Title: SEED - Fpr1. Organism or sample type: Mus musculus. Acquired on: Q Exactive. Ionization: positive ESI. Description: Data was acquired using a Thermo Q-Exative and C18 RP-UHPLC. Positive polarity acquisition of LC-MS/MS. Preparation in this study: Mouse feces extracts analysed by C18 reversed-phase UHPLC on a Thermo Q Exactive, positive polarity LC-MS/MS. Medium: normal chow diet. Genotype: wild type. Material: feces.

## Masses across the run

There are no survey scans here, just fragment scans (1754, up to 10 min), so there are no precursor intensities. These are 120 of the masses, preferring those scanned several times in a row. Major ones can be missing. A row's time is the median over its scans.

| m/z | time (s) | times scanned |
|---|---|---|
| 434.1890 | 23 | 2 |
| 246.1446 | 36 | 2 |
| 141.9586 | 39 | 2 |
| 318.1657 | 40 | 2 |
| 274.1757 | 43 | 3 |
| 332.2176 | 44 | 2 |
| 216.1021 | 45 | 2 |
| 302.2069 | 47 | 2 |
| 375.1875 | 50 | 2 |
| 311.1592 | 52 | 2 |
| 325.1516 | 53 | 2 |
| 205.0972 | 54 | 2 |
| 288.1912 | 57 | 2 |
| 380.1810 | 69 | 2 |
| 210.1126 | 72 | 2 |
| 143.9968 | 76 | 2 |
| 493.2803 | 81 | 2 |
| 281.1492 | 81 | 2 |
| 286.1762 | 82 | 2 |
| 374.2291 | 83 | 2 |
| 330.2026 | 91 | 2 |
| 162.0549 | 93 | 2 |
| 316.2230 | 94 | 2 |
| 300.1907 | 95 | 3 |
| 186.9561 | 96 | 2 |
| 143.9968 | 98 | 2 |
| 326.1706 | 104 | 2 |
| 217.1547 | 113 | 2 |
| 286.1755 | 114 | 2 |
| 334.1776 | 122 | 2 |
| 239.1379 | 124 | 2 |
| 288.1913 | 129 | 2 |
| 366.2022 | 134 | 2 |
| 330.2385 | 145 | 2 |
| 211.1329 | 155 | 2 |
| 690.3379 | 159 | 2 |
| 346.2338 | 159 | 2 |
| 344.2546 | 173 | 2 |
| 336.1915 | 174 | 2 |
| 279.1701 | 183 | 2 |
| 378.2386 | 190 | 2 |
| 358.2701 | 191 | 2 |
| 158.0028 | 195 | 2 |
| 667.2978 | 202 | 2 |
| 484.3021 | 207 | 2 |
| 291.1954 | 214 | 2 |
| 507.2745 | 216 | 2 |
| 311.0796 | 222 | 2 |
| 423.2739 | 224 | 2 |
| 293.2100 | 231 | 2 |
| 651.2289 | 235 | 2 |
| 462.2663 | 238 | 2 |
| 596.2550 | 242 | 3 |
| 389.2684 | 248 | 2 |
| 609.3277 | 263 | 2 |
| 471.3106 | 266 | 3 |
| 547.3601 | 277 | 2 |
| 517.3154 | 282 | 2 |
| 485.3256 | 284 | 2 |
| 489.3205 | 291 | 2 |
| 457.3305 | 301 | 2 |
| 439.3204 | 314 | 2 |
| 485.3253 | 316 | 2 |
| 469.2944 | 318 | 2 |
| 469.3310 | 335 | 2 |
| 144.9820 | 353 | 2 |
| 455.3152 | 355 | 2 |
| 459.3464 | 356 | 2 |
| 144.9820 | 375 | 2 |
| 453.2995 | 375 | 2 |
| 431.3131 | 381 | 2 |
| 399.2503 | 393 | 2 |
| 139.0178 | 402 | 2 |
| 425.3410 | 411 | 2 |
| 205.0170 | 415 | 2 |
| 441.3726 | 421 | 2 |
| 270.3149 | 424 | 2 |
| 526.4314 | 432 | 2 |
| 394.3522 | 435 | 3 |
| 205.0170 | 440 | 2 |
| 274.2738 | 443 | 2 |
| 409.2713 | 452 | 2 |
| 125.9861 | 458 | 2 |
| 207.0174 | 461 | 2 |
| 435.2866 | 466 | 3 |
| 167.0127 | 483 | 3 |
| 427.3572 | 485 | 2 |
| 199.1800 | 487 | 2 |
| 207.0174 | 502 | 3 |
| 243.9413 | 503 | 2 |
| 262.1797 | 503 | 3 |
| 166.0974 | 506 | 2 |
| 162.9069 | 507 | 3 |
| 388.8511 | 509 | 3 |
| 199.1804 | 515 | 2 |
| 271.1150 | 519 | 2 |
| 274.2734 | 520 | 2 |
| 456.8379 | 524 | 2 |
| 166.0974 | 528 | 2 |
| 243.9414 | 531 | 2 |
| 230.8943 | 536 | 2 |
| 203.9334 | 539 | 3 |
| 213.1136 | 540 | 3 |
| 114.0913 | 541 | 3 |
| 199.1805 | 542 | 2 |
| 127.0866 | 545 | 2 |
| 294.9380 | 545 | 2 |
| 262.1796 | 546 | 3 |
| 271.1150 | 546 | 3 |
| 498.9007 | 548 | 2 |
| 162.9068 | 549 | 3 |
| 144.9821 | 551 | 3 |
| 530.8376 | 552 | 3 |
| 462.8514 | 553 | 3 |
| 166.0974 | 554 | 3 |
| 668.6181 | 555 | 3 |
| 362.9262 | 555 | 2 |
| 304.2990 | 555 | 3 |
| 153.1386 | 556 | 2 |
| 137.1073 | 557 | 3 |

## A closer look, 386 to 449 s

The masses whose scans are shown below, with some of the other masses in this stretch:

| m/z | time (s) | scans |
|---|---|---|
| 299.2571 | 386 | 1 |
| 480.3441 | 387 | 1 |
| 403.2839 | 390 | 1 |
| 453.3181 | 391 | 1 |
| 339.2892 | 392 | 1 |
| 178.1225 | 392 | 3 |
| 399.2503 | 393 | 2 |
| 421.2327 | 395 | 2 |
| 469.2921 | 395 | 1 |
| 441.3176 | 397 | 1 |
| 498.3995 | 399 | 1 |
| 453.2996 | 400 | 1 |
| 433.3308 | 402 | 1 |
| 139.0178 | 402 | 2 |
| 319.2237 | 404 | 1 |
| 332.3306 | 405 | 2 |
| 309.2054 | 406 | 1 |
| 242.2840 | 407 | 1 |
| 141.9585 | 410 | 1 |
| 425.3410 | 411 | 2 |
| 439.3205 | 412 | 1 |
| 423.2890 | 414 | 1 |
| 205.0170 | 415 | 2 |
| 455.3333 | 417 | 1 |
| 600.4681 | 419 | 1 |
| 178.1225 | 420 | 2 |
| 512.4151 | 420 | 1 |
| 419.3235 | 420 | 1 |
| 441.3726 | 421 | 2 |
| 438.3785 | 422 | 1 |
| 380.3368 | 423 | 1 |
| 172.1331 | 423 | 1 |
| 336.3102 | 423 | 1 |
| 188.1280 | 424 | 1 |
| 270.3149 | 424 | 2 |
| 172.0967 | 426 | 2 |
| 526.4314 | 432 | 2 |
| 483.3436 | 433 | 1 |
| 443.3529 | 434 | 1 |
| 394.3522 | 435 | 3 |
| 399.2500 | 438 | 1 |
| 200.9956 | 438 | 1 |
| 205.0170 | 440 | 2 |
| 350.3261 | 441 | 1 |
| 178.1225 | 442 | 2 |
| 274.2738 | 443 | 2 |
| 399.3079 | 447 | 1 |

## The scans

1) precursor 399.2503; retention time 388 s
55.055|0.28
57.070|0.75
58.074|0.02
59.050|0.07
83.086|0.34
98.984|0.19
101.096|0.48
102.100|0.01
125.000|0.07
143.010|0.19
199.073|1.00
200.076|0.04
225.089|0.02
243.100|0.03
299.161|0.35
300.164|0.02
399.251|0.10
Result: C18H39O7P, seen as [M+H]+; assigned to Tri(butoxyethyl)phosphate, CCCCOCCOP(=O)(OCCOCCCC)OCCOCCCC. Confidence 0.97.
Candidates for C18H39O7P [M+H]+, with the chance of each: 0.97 Tri(butoxyethyl)phosphate, CCCCOCCOP(=O)(OCCOCCCC)OCCOCCCC; 0.03 not listed

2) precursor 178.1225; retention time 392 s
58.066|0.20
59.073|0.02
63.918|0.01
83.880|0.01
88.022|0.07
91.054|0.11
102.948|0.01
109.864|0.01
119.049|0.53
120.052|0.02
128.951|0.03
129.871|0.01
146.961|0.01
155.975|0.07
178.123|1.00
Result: Composition C11H16NO+; not identified further. Confidence 1.00.
Candidates for C11H16NO [M]+, with the chance of each: 0.34 (3-formylphenyl)methyl-trimethylazanium, C[N+](C)(C)Cc1cccc(C=O)c1; 0.27 (2-formylphenyl)methyl-trimethylazanium, C[N+](C)(C)Cc1ccccc1C=O; 0.16 trimethyl(phenacyl)azanium, C[N+](C)(C)CC(=O)c1ccccc1; 0.04 (4-formylphenyl)methyl-trimethylazanium, C[N+](C)(C)Cc1ccc(C=O)cc1; 0.19 not listed

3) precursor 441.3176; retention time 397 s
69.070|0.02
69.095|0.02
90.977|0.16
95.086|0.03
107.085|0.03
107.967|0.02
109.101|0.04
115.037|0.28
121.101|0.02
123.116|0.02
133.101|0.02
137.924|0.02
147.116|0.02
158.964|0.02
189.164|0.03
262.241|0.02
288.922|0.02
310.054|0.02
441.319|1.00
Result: By mass alone: 133.101 C10H13+, 123.116 C9H15+, 109.101 C8H13+, 107.085 C8H11+, 95.086 C7H11+.

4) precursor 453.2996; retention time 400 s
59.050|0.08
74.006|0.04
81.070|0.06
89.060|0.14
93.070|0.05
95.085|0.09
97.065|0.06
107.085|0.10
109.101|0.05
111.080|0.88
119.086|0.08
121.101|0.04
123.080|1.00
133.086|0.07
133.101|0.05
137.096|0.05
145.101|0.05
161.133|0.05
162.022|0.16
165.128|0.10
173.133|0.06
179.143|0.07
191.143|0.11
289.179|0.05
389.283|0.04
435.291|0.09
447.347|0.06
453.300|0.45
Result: Composition C29H41O4+; not identified further. Confidence 1.00.

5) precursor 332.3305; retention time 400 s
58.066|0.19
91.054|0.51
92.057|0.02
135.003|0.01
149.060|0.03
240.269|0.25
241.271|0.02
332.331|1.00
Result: Composition C23H42N+; not identified further. Confidence 1.00.

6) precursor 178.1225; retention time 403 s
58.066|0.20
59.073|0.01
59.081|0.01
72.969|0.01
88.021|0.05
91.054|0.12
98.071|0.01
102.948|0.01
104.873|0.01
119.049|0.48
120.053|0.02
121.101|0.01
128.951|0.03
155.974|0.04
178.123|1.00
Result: Composition C11H16NO+; not identified further. Confidence 1.00.
Candidates for C11H16NO [M]+, with the chance of each: 0.34 (3-formylphenyl)methyl-trimethylazanium, C[N+](C)(C)Cc1cccc(C=O)c1; 0.27 (2-formylphenyl)methyl-trimethylazanium, C[N+](C)(C)Cc1ccccc1C=O; 0.16 trimethyl(phenacyl)azanium, C[N+](C)(C)CC(=O)c1ccccc1; 0.04 (4-formylphenyl)methyl-trimethylazanium, C[N+](C)(C)Cc1ccc(C=O)cc1; 0.19 not listed

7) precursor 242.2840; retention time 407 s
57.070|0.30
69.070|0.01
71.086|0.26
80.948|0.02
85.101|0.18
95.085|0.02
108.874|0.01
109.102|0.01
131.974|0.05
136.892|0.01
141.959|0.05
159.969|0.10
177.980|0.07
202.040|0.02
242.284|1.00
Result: Composition C16H36N+; not identified further. Confidence 1.00.

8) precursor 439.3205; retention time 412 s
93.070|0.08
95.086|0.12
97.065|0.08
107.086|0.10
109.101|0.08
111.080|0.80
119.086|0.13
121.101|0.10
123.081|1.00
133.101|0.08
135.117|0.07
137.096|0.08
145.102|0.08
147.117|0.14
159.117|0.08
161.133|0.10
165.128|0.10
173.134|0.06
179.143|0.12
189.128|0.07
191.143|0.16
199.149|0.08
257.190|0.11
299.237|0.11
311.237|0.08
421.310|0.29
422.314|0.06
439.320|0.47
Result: Composition C29H43O3+; not identified further. Confidence 1.00.

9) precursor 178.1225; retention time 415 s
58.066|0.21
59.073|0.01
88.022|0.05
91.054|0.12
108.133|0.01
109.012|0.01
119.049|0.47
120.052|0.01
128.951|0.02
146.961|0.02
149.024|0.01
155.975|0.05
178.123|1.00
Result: Composition C11H16NO+; not identified further. Confidence 1.00.
Candidates for C11H16NO [M]+, with the chance of each: 0.34 (3-formylphenyl)methyl-trimethylazanium, C[N+](C)(C)Cc1cccc(C=O)c1; 0.27 (2-formylphenyl)methyl-trimethylazanium, C[N+](C)(C)Cc1ccccc1C=O; 0.16 trimethyl(phenacyl)azanium, C[N+](C)(C)CC(=O)c1ccccc1; 0.04 (4-formylphenyl)methyl-trimethylazanium, C[N+](C)(C)Cc1ccc(C=O)cc1; 0.19 not listed

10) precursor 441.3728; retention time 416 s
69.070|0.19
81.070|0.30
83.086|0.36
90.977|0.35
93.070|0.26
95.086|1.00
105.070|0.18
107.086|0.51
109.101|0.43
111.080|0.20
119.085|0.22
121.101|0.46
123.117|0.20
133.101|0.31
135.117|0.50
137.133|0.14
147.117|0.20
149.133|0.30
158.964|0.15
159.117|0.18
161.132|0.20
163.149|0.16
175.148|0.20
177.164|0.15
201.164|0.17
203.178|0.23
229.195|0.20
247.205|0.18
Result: C30H49O2+; most likely C30H48O2 as [M+H]+. No structure assigned. Confidence 0.80.
Candidates, with the chance of each: 0.20 Soyaspongenol C, CC1(C)C=CC2(C)CCC3(C)C(=CCC4C5(C)CCC(O)C(C)(CO)C5CCC43C)C2C1 as [M+H]+; 0.08 soyasapogenol B, CC1(C)CC(O)C2(C)CCC3(C)C(=CCC4C5(C)CCC(O)C(C)(CO)C5CCC43C)C2C1 as [M+H-H2O]+; 0.03 CC1C(=O)CCC2C1(C)CCC1C2(C)CCC2(C)C3CC(C)(CO)CCC3(CO)CCC12C as [M+H-H2O]+; 0.69 not listed

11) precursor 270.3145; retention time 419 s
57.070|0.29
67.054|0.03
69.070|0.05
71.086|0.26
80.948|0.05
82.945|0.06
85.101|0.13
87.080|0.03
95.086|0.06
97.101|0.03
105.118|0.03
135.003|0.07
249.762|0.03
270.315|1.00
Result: Composition C18H40N+; not identified further. Confidence 1.00.

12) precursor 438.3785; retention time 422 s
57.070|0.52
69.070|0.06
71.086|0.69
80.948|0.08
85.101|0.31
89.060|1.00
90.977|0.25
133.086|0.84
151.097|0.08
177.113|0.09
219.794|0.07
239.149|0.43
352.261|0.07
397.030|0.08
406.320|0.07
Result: C23H52NO6+; most likely C23H48O6 as [M+NH4]+. No structure assigned. Confidence 0.90. Likely class: Organooxygen compounds.

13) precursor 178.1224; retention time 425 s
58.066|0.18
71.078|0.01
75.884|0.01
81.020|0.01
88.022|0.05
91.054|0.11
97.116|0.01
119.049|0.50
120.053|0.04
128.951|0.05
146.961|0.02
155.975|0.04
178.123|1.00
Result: Composition C11H16NO+; not identified further. Confidence 1.00. Likely class: Benzene and substituted derivatives.
Candidates for C11H16NO [M]+, with the chance of each: 0.34 (3-formylphenyl)methyl-trimethylazanium, C[N+](C)(C)Cc1cccc(C=O)c1; 0.27 (2-formylphenyl)methyl-trimethylazanium, C[N+](C)(C)Cc1ccccc1C=O; 0.16 trimethyl(phenacyl)azanium, C[N+](C)(C)CC(=O)c1ccccc1; 0.04 (4-formylphenyl)methyl-trimethylazanium, C[N+](C)(C)Cc1ccc(C=O)cc1; 0.19 not listed

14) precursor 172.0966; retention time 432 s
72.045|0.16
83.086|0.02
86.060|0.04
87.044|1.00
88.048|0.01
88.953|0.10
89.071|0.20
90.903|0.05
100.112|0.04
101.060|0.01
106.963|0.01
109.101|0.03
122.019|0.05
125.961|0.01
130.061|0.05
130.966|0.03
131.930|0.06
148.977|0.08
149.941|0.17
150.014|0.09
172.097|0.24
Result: Composition C8H14NO3+; not identified further. Confidence 0.91.

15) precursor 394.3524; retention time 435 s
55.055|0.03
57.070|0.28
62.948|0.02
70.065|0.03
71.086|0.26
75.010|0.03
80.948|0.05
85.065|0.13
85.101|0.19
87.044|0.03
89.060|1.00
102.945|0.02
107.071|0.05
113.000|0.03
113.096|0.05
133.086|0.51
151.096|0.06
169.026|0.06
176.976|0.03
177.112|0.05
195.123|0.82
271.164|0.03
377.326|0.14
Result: C21H48NO5+; most likely C21H44O5 as [M+NH4]+. No structure assigned. Confidence 0.97.

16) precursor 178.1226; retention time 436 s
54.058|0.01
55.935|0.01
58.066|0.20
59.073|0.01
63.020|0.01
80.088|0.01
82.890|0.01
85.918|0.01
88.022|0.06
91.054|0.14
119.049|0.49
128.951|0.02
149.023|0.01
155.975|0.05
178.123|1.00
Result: Composition C11H16NO+; not identified further. Confidence 1.00.
Candidates for C11H16NO [M]+, with the chance of each: 0.34 (3-formylphenyl)methyl-trimethylazanium, C[N+](C)(C)Cc1cccc(C=O)c1; 0.27 (2-formylphenyl)methyl-trimethylazanium, C[N+](C)(C)Cc1ccccc1C=O; 0.16 trimethyl(phenacyl)azanium, C[N+](C)(C)CC(=O)c1ccccc1; 0.04 (4-formylphenyl)methyl-trimethylazanium, C[N+](C)(C)Cc1ccc(C=O)cc1; 0.19 not listed

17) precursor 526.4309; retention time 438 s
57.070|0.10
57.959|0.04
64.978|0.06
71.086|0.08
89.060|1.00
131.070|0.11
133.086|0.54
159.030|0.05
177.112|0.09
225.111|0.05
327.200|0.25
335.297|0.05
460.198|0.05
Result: C27H60NO8+; most likely C27H56O8 as [M+NH4]+. No structure assigned. Confidence 0.96.
Candidates for C27H56O8 [M+NH4]+, with the chance of each: 0.19 CCCCCCCCCCCCCOCCOCCOCCOCCOCCOCCOCCO; 0.10 CCCCCCCCCCCC(C)OCCOCCOCCOCCOCCOCCOCCO (in silico); 0.71 not listed

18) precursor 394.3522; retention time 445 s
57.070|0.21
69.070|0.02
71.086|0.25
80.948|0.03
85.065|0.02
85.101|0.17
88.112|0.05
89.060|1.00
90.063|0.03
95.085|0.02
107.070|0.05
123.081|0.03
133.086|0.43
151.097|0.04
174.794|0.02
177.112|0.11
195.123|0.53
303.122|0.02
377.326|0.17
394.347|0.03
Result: C21H48NO5+; most likely C21H44O5 as [M+NH4]+. No structure assigned. Confidence 0.98. Likely class: Organooxygen compounds.

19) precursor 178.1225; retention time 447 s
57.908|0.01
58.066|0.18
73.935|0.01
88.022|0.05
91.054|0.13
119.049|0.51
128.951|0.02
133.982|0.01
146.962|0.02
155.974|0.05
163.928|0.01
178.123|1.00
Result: Composition C11H16NO+; not identified further. Confidence 1.00.
Candidates for C11H16NO [M]+, with the chance of each: 0.34 (3-formylphenyl)methyl-trimethylazanium, C[N+](C)(C)Cc1cccc(C=O)c1; 0.27 (2-formylphenyl)methyl-trimethylazanium, C[N+](C)(C)Cc1ccccc1C=O; 0.16 trimethyl(phenacyl)azanium, C[N+](C)(C)CC(=O)c1ccccc1; 0.04 (4-formylphenyl)methyl-trimethylazanium, C[N+](C)(C)Cc1ccc(C=O)cc1; 0.19 not listed

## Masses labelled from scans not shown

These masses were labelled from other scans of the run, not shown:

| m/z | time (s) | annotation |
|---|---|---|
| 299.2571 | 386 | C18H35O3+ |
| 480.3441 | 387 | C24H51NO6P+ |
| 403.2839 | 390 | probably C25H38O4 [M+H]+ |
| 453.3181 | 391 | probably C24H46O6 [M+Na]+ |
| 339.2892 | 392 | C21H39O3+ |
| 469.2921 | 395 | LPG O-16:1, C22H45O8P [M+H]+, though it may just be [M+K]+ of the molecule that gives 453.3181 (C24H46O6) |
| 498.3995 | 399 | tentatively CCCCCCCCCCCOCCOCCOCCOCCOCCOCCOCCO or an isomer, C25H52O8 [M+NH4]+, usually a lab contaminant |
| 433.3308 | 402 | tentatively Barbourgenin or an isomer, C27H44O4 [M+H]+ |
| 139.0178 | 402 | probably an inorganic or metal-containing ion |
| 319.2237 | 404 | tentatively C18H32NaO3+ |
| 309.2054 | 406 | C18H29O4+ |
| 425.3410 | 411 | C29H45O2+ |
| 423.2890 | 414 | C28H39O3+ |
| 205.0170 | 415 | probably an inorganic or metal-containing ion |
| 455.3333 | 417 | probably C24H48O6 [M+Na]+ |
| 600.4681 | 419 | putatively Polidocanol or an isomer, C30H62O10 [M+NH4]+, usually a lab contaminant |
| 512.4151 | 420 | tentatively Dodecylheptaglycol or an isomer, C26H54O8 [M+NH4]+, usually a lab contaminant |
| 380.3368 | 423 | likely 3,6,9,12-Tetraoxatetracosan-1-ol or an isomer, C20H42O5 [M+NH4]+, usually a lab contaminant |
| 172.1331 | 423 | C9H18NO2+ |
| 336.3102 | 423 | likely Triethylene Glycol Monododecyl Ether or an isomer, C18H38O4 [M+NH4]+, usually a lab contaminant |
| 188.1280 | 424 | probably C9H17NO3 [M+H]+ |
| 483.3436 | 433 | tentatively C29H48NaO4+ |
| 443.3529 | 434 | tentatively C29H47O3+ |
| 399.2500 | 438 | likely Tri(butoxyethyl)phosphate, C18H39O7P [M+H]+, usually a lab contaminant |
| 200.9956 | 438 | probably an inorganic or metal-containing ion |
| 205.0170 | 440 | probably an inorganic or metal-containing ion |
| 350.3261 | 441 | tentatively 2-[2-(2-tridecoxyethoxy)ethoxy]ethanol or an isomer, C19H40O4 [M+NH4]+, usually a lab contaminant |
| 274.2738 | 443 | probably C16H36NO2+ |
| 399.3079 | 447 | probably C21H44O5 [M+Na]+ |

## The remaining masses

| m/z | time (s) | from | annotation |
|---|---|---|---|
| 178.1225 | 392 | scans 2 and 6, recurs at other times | C11H16NO+ (perhaps background, or a peak's tail) |
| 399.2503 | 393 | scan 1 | Tri(butoxyethyl)phosphate, C18H39O7P [M+H]+, usually a lab contaminant |
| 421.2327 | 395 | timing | probably [M+Na]+ of the molecule that gives 399.2503 (Tri(butoxyethyl)phosphate), usually a lab contaminant |
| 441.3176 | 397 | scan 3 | no label |
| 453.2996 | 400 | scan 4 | C29H41O4+ |
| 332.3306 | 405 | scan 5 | C23H42N+ |
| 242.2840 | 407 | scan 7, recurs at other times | C16H36N+ (perhaps background, or a peak's tail) |
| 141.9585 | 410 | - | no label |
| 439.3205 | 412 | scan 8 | C29H43O3+ |
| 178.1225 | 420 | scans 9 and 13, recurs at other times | C11H16NO+ (perhaps background, or a peak's tail) |
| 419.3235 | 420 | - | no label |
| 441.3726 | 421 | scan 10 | probably C30H48O2 [M+H]+ |
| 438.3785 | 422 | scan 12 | probably C23H48O6 [M+NH4]+ |
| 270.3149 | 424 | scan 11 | C18H40N+ |
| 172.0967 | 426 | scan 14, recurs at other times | C8H14NO3+ (perhaps background, or a peak's tail) |
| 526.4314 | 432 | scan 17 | probably C27H56O8 [M+NH4]+ |
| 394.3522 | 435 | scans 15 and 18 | probably C21H44O5 [M+NH4]+ |
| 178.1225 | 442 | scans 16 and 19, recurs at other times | C11H16NO+ (perhaps background, or a peak's tail) |

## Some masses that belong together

- At 393 s, 2 masses probably come from one molecule, Tri(butoxyethyl)phosphate (C18H39O7P), usually a lab contaminant: 399.2503 [M+H]+ and 421.2327 [M+Na]+.